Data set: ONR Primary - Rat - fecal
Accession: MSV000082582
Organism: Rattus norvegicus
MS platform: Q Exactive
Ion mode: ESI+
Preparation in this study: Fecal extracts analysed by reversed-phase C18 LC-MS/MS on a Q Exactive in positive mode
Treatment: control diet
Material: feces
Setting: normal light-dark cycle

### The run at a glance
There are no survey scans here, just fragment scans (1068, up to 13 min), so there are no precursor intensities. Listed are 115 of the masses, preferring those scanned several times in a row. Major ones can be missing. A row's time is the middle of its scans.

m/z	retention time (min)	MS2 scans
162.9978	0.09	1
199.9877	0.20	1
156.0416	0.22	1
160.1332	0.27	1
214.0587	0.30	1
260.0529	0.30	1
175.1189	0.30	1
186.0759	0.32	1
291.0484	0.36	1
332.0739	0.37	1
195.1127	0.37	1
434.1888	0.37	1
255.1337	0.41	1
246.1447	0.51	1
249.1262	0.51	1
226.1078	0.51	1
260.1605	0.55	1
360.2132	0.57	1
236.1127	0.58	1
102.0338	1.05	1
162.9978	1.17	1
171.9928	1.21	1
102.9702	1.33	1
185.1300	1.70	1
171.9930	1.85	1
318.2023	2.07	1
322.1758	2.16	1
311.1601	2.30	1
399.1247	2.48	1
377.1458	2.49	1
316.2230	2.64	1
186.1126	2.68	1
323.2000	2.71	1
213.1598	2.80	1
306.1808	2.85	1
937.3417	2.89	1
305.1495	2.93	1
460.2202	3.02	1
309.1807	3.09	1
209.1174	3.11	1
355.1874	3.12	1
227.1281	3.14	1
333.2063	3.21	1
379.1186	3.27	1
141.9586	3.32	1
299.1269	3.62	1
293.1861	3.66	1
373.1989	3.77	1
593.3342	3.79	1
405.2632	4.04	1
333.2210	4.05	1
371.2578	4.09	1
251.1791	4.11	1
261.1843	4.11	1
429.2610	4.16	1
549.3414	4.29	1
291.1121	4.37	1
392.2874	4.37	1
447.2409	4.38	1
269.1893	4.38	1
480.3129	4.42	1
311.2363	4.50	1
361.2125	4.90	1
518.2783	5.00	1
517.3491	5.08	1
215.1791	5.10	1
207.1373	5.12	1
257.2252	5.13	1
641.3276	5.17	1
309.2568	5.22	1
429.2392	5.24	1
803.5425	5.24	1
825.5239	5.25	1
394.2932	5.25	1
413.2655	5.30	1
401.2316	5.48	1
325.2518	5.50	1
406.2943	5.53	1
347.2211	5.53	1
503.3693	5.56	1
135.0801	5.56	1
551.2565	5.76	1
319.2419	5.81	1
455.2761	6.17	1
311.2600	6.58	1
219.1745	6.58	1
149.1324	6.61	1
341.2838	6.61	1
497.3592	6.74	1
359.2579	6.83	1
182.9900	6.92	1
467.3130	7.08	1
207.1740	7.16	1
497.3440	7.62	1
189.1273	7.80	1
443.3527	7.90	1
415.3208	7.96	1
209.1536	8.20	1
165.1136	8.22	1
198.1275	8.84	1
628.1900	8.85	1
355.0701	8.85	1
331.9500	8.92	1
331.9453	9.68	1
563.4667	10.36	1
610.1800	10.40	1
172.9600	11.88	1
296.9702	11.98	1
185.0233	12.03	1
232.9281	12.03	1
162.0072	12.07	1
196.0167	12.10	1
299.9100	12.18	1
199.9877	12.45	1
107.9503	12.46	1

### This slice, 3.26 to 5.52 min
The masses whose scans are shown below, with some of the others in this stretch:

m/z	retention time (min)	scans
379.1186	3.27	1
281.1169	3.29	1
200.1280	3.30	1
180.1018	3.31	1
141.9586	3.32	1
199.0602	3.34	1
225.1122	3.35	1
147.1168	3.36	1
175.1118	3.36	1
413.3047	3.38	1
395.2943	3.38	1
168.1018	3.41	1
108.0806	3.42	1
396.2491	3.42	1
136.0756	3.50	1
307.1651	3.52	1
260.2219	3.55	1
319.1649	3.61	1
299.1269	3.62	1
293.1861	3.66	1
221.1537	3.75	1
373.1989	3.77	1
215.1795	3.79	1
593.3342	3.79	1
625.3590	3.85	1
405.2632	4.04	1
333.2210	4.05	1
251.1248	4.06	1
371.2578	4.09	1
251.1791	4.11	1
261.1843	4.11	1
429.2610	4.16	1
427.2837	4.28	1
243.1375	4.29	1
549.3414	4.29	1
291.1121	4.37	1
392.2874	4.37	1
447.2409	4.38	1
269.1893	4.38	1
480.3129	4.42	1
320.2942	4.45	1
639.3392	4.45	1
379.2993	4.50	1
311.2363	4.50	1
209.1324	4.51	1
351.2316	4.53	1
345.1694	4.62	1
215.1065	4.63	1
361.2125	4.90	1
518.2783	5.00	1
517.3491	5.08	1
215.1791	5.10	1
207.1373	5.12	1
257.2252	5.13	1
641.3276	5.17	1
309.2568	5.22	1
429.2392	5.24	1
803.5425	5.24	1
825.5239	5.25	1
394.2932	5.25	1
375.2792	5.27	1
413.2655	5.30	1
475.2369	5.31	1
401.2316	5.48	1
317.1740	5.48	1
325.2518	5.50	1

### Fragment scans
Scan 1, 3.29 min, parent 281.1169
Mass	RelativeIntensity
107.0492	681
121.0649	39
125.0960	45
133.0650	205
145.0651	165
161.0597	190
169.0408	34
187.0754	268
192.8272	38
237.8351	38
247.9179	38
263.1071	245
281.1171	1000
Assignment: Ion formula C18H17O3+; adduct and structure open.
Fragment ions: m/z 281.1171 C18H17O3+ (precursor) | m/z 263.1071 C18H15O2+ (loss of H2O) | m/z 187.0754 C12H11O2+ (loss of C6H6O) | m/z 161.0597 C10H9O2+ | m/z 145.0651 C10H9O+ | m/z 133.0650 C9H9O+ | m/z 121.0649 C8H9O+ | m/z 107.0492 C7H7O+

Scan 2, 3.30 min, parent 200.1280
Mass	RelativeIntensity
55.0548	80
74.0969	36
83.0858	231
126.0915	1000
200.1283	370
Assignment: Ion formula C10H18NO3+; adduct and structure open.
Fragment ions: m/z 200.1283 C10H18NO3+ (precursor) | m/z 126.0915 C7H12NO+ (loss of C3H6O2) | m/z 83.0858 C6H11+ | m/z 55.0548 C4H7+

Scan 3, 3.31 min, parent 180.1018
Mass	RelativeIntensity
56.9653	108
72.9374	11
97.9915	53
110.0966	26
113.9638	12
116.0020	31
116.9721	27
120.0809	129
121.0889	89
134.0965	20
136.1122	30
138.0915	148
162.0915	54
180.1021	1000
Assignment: Ion formula C10H14NO2+; adduct and structure open.
Fragment ions: m/z 180.1021 C10H14NO2+ (precursor) | m/z 162.0915 C10H12NO+ (loss of H2O) | m/z 138.0915 C8H12NO+ (loss of C2H2O) | m/z 136.1122 C9H14N+ (loss of CO2) | m/z 134.0965 C9H12N+ (loss of CH2O2) | m/z 121.0889 C8H11N+• | m/z 120.0809 C8H10N+ (loss of C2H4O2) | m/z 110.0966 C7H12N+ (loss of C3H2O2)

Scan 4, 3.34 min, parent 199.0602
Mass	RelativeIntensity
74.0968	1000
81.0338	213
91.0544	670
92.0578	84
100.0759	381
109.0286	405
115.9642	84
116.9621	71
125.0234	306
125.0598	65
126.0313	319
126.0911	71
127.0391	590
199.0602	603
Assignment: Tentative composition C9H11O5+.
Fragment ions: m/z 199.0602 C9H11O5+ (precursor) | m/z 127.0391 C6H7O3+ (loss of C3H4O2) | m/z 126.0313 C6H6O3+• | m/z 125.0598 C7H9O2+ (loss of C2H2O3) | m/z 125.0234 C6H5O3+ (loss of C3H6O2) | m/z 109.0286 C6H5O2+ (loss of C3H6O3) | m/z 91.0544 C7H7+ | m/z 81.0338 C5H5O+

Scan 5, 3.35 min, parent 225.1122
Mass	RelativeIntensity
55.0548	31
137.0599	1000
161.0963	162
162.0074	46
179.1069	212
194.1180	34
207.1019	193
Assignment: Likely formula C12H16O4 ([M+H]+, ion C12H17O4+).
Fragment ions: m/z 207.1019 C12H15O3+ (loss of H2O) | m/z 179.1069 C11H15O2+ (loss of CH2O2) | m/z 161.0963 C11H13O+ (loss of CH2O2 + H2O) | m/z 137.0599 C8H9O2+ (loss of C4H8O2)

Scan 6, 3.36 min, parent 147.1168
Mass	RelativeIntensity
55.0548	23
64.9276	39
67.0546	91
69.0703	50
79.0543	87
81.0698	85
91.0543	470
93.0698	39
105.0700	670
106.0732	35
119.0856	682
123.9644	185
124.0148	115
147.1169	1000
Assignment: Ion formula C11H15+; adduct and structure open.
Fragment ions: m/z 147.1169 C11H15+ (precursor) | m/z 119.0856 C9H11+ (loss of C2H4) | m/z 105.0700 C8H9+ (loss of C3H6) | m/z 93.0698 C7H9+ (loss of C4H6) | m/z 91.0543 C7H7+ (loss of C4H8) | m/z 81.0698 C6H9+ (loss of C5H6) | m/z 79.0543 C6H7+ (loss of C5H8) | m/z 69.0703 C5H9+ (loss of C6H6) | m/z 67.0546 C5H7+ (loss of C6H8)

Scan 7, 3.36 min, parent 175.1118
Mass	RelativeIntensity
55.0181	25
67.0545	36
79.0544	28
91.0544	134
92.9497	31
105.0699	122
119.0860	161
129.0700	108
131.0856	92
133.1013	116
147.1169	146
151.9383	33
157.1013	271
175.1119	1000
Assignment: Ion formula C12H15O+; adduct and structure open.
Fragment ions: m/z 175.1119 C12H15O+ (precursor) | m/z 157.1013 C12H13+ (loss of H2O) | m/z 147.1169 C11H15+ (loss of CO) | m/z 133.1013 C10H13+ (loss of C2H2O) | m/z 131.0856 C10H11+ (loss of C2H4O) | m/z 129.0700 C10H9+ (loss of C2H6O) | m/z 119.0860 C9H11+ (loss of C3H4O) | m/z 105.0699 C8H9+ (loss of C4H6O) | m/z 91.0544 C7H7+ (loss of C5H8O) | m/z 79.0544 C6H7+ (loss of C6H8O) | m/z 67.0545 C5H7+ | m/z 55.0181 C3H3O+

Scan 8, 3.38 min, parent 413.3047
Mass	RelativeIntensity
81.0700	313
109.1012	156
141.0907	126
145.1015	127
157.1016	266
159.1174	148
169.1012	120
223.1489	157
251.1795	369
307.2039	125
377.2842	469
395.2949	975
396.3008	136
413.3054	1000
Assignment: Ion formula C27H41O3+; adduct and structure open. Class: Steroids and steroid derivatives.
Fragment ions: m/z 413.3054 C27H41O3+ (precursor) | m/z 395.2949 C27H39O2+ (loss of H2O) | m/z 377.2842 C27H37O+ (loss of 2 H2O) | m/z 251.1795 C19H23+ | m/z 223.1489 C17H19+ | m/z 169.1012 C13H13+ | m/z 159.1174 C12H15+ | m/z 157.1016 C12H13+ | m/z 145.1015 C11H13+ | m/z 141.0907 C8H13O2+ | m/z 109.1012 C8H13+ | m/z 81.0700 C6H9+

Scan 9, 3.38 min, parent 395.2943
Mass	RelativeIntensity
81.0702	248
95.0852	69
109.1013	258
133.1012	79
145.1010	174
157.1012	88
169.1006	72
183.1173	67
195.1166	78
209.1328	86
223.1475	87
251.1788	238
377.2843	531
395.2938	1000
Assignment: Ion formula C27H39O2+; adduct and structure open. Class: Steroids and steroid derivatives.
Fragment ions: m/z 395.2938 C27H39O2+ (precursor) | m/z 377.2843 C27H37O+ (loss of H2O) | m/z 251.1788 C19H23+ | m/z 223.1475 C17H19+ | m/z 209.1328 C16H17+ | m/z 195.1166 C15H15+ | m/z 183.1173 C14H15+ | m/z 169.1006 C13H13+ | m/z 157.1012 C12H13+ | m/z 145.1010 C11H13+ | m/z 133.1012 C10H13+ | m/z 109.1013 C8H13+ | m/z 95.0852 C7H11+ | m/z 81.0702 C6H9+

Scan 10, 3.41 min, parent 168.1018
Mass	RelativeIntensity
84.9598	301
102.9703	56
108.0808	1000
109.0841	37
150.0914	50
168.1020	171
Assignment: Likely formula C9H13NO2 ([M+H]+, ion C9H14NO2+).
Fragment ions: m/z 168.1020 C9H14NO2+ (precursor) | m/z 150.0914 C9H12NO+ (loss of H2O) | m/z 108.0808 C7H10N+ (loss of C2H4O2)

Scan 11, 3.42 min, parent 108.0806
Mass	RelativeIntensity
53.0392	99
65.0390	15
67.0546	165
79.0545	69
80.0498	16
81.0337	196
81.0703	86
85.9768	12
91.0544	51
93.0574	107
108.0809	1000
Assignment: Ion formula C7H10N+; adduct and structure open.
Fragment ions: m/z 108.0809 C7H10N+ (precursor) | m/z 93.0574 C6H7N+• | m/z 91.0544 C7H7+ (loss of NH3) | m/z 81.0703 C6H9+ (loss of HCN) | m/z 80.0498 C5H6N+ (loss of C2H4) | m/z 79.0545 C6H7+ (loss of CH3N) | m/z 67.0546 C5H7+ (loss of C2H3N) | m/z 65.0390 C5H5+ (loss of C2H5N) | m/z 53.0392 C4H5+ (loss of C3H5N)

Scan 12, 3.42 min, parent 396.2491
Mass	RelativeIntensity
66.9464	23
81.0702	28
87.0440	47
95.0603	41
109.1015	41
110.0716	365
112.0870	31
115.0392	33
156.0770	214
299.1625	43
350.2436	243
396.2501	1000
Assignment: Likely formula C20H33N3O5 ([M+H]+, ion C20H34N3O5+). Class: Carboxylic acids and derivatives.
Fragment ions: m/z 396.2501 C20H34N3O5+ (precursor) | m/z 350.2436 C19H32N3O3+ (loss of CH2O2) | m/z 299.1625 C17H21N3O2+• | m/z 156.0770 C6H10N3O2+ | m/z 115.0392 C5H7O3+ | m/z 112.0870 C5H10N3+ | m/z 110.0716 C5H8N3+ | m/z 109.1015 C8H13+ | m/z 95.0603 C5H7N2+ | m/z 87.0440 C4H7O2+ | m/z 81.0702 C6H9+
Candidates for C20H33N3O5 [M+H]+, with the chance of each: O=C(O)CCCCCCCCCCCCC(=O)NC(Cc1cnc[nH]1)C(=O)O (in silico): 0.20 | other: 0.80

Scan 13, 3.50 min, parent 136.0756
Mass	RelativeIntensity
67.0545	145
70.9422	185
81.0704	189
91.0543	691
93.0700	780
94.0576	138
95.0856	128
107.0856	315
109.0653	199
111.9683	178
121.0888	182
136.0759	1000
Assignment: Ion formula C8H10NO+; adduct and structure open.
Fragment ions: m/z 136.0759 C8H10NO+ (precursor) | m/z 109.0653 C7H9O+ (loss of HCN) | m/z 93.0700 C7H9+ (loss of HNCO) | m/z 91.0543 C7H7+ (loss of CH3NO) | m/z 81.0704 C6H9+ (loss of C2HNO) | m/z 67.0545 C5H7+ (loss of C3H3NO)

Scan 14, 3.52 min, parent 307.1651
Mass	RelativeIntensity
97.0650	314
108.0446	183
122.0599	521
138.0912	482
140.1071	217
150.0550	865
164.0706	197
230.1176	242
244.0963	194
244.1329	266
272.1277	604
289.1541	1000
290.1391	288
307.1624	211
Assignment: Ion formula C16H23N2O4+; adduct and structure open.
Fragment ions: m/z 307.1624 C16H23N2O4+ (precursor) | m/z 290.1391 C16H20NO4+ (loss of NH3) | m/z 289.1541 C16H21N2O3+ (loss of H2O) | m/z 272.1277 C16H18NO3+ (loss of H2O + NH3) | m/z 244.1329 C15H18NO2+ (loss of CH5NO2) | m/z 244.0963 C14H14NO3+ | m/z 230.1176 C14H16NO2+ (loss of C2H7NO2) | m/z 164.0706 C9H10NO2+ | m/z 150.0550 C8H8NO2+ | m/z 140.1071 C8H14NO+ | m/z 138.0912 C8H12NO+ | m/z 122.0599 C7H8NO+ | m/z 108.0446 C6H6NO+ | m/z 97.0650 C6H9O+

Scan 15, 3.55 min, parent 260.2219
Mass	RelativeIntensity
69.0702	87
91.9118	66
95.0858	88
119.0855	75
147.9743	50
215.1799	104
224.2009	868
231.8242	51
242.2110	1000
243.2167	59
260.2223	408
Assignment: Likely formula C14H29NO3 ([M+H]+, ion C14H30NO3+). Class: Fatty Acyls.
Fragment ions: m/z 260.2223 C14H30NO3+ (precursor) | m/z 242.2110 C14H28NO2+ (loss of H2O) | m/z 224.2009 C14H26NO+ (loss of 2 H2O) | m/z 119.0855 C9H11+ | m/z 95.0858 C7H11+ | m/z 69.0702 C5H9+

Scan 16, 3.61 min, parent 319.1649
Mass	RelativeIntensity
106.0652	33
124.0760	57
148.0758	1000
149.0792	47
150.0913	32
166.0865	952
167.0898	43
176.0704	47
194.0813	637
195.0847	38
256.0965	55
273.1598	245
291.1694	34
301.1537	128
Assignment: Likely formula C17H22N2O4 ([M+H]+, ion C17H23N2O4+).
Fragment ions: m/z 301.1537 C17H21N2O3+ (loss of H2O) | m/z 273.1598 C16H21N2O2+ (loss of CH2O2) | m/z 256.0965 C15H14NO3+ | m/z 194.0813 C10H12NO3+ | m/z 176.0704 C10H10NO2+ | m/z 166.0865 C9H12NO2+ | m/z 148.0758 C9H10NO+ | m/z 124.0760 C7H10NO+

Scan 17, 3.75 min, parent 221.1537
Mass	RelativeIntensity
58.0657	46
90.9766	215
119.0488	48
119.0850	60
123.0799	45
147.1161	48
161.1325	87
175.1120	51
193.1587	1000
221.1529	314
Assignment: Tentative composition C14H21O2+.
Fragment ions: m/z 221.1529 C14H21O2+ (precursor) | m/z 193.1587 C13H21O+ (loss of CO) | m/z 175.1120 C12H15O+ (loss of C2H6O) | m/z 161.1325 C12H17+ (loss of C2H4O2) | m/z 147.1161 C11H15+ (loss of C3H6O2) | m/z 123.0799 C8H11O+ (loss of C6H10O) | m/z 119.0850 C9H11+ | m/z 119.0488 C8H7O+

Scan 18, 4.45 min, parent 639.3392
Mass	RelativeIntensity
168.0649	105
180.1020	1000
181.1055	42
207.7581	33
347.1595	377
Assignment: Likely formula C34H46N4O8 ([M+H]+, ion C34H47N4O8+). Class: Tetrapyrroles and derivatives.
Fragment ions: m/z 347.1595 C18H23N2O5+ | m/z 180.1020 C10H14NO2+ | m/z 168.0649 C8H10NO3+

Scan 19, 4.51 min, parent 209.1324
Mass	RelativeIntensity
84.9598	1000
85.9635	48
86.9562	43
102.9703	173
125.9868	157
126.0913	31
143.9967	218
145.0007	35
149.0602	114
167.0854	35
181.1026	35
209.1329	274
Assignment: Likely calcium adduct ion: CaC10H21N2+.

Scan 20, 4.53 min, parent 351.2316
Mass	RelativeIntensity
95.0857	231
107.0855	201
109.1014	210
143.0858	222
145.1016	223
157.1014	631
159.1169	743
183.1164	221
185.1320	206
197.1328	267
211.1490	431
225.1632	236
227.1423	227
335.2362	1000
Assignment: Tentative composition C24H31O2+. Possibly formed in the source.
Fragment ions: m/z 227.1423 C16H19O+ | m/z 225.1632 C17H21+ | m/z 211.1490 C16H19+ | m/z 197.1328 C15H17+ | m/z 185.1320 C14H17+ | m/z 183.1164 C14H15+ | m/z 159.1169 C12H15+ | m/z 157.1014 C12H13+ | m/z 145.1016 C11H13+ | m/z 143.0858 C11H11+ | m/z 109.1014 C8H13+ | m/z 107.0855 C8H11+ | m/z 95.0857 C7H11+

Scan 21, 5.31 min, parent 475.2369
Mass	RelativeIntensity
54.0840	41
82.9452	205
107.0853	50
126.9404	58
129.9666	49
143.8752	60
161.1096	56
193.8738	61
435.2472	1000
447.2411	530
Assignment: Mass differences fit CO to 447.2411. Fragments with one fitting formula: 107.0853 C8H11+.

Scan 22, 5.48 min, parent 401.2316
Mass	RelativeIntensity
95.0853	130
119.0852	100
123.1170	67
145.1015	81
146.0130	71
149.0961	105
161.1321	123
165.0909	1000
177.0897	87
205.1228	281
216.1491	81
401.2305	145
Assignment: Tentative composition C24H33O5+.
Fragment ions: m/z 401.2305 C24H33O5+ (precursor) | m/z 205.1228 C13H17O2+ | m/z 165.0909 C10H13O2+ | m/z 161.1321 C12H17+ | m/z 149.0961 C10H13O+ | m/z 145.1015 C11H13+ | m/z 123.1170 C9H15+ | m/z 119.0852 C9H11+ | m/z 95.0853 C7H11+

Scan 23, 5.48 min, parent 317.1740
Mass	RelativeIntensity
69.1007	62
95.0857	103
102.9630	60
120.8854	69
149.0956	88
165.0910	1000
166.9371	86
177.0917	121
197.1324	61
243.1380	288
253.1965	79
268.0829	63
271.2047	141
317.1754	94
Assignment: Tentative composition C19H25O4+.
Fragment ions: m/z 317.1754 C19H25O4+ (precursor) | m/z 243.1380 C16H19O2+ (loss of C3H6O2) | m/z 197.1324 C15H17+ | m/z 177.0917 C11H13O2+ | m/z 165.0910 C10H13O2+ | m/z 149.0956 C10H13O+ | m/z 95.0857 C7H11+

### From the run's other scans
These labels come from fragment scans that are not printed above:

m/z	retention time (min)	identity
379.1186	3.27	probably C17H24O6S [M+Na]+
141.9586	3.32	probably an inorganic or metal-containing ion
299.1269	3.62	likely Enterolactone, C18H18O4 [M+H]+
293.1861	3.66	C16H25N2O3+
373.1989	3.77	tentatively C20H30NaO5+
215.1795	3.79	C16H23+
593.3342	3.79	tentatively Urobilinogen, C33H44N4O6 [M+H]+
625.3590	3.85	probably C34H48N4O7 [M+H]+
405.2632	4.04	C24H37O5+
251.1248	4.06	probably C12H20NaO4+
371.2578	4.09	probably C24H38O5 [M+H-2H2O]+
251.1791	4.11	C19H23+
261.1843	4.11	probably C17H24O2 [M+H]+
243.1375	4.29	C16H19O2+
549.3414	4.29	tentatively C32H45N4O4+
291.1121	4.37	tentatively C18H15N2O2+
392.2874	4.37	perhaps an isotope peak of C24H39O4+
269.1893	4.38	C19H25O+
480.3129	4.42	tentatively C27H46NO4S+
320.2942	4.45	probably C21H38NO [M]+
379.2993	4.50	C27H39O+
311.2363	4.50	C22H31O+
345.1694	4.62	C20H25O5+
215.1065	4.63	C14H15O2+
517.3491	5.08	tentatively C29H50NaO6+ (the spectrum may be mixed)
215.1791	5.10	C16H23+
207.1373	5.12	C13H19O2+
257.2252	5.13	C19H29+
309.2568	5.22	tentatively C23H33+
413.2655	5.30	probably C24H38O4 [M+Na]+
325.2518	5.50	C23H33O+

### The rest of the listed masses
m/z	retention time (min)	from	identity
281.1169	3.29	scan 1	C18H17O3+
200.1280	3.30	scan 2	C10H18NO3+
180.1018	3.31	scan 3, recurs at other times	C10H14NO2+ (perhaps background, or a peak's tail)
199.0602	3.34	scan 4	tentatively C9H11O5+
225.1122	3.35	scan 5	probably C12H16O4 [M+H]+
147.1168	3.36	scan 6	C11H15+
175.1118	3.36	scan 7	C12H15O+
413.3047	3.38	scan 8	C27H41O3+
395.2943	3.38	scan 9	C27H39O2+
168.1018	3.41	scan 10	probably C9H13NO2 [M+H]+
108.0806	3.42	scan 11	C7H10N+
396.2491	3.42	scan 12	probably C20H33N3O5 [M+H]+
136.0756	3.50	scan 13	C8H10NO+
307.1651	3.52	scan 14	C16H23N2O4+
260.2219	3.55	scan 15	probably C14H29NO3 [M+H]+
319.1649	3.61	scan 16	probably C17H22N2O4 [M+H]+
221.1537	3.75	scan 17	tentatively C14H21O2+
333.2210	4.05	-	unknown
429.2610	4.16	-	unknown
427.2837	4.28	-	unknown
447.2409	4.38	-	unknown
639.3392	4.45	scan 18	probably C34H46N4O8 [M+H]+
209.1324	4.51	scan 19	probably a calcium adduct ion
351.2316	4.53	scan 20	tentatively C24H31O2+
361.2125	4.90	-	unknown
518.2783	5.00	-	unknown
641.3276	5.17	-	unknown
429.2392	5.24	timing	probably [M+K]+ of the molecule that gives 413.2655 (C24H38O4)
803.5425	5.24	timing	probably [2M+Na]+ of the molecule that gives 413.2655 (C24H38O4)
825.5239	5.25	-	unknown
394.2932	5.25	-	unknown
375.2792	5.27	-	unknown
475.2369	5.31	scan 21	unknown
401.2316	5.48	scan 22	tentatively C24H33O5+
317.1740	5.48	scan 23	tentatively C19H25O4+

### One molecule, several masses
- At 5.30 min, 3 masses probably come from one molecule, C24H38O4: 413.2655 [M+Na]+, 429.2392 [M+K]+ and 803.5425 [2M+Na]+.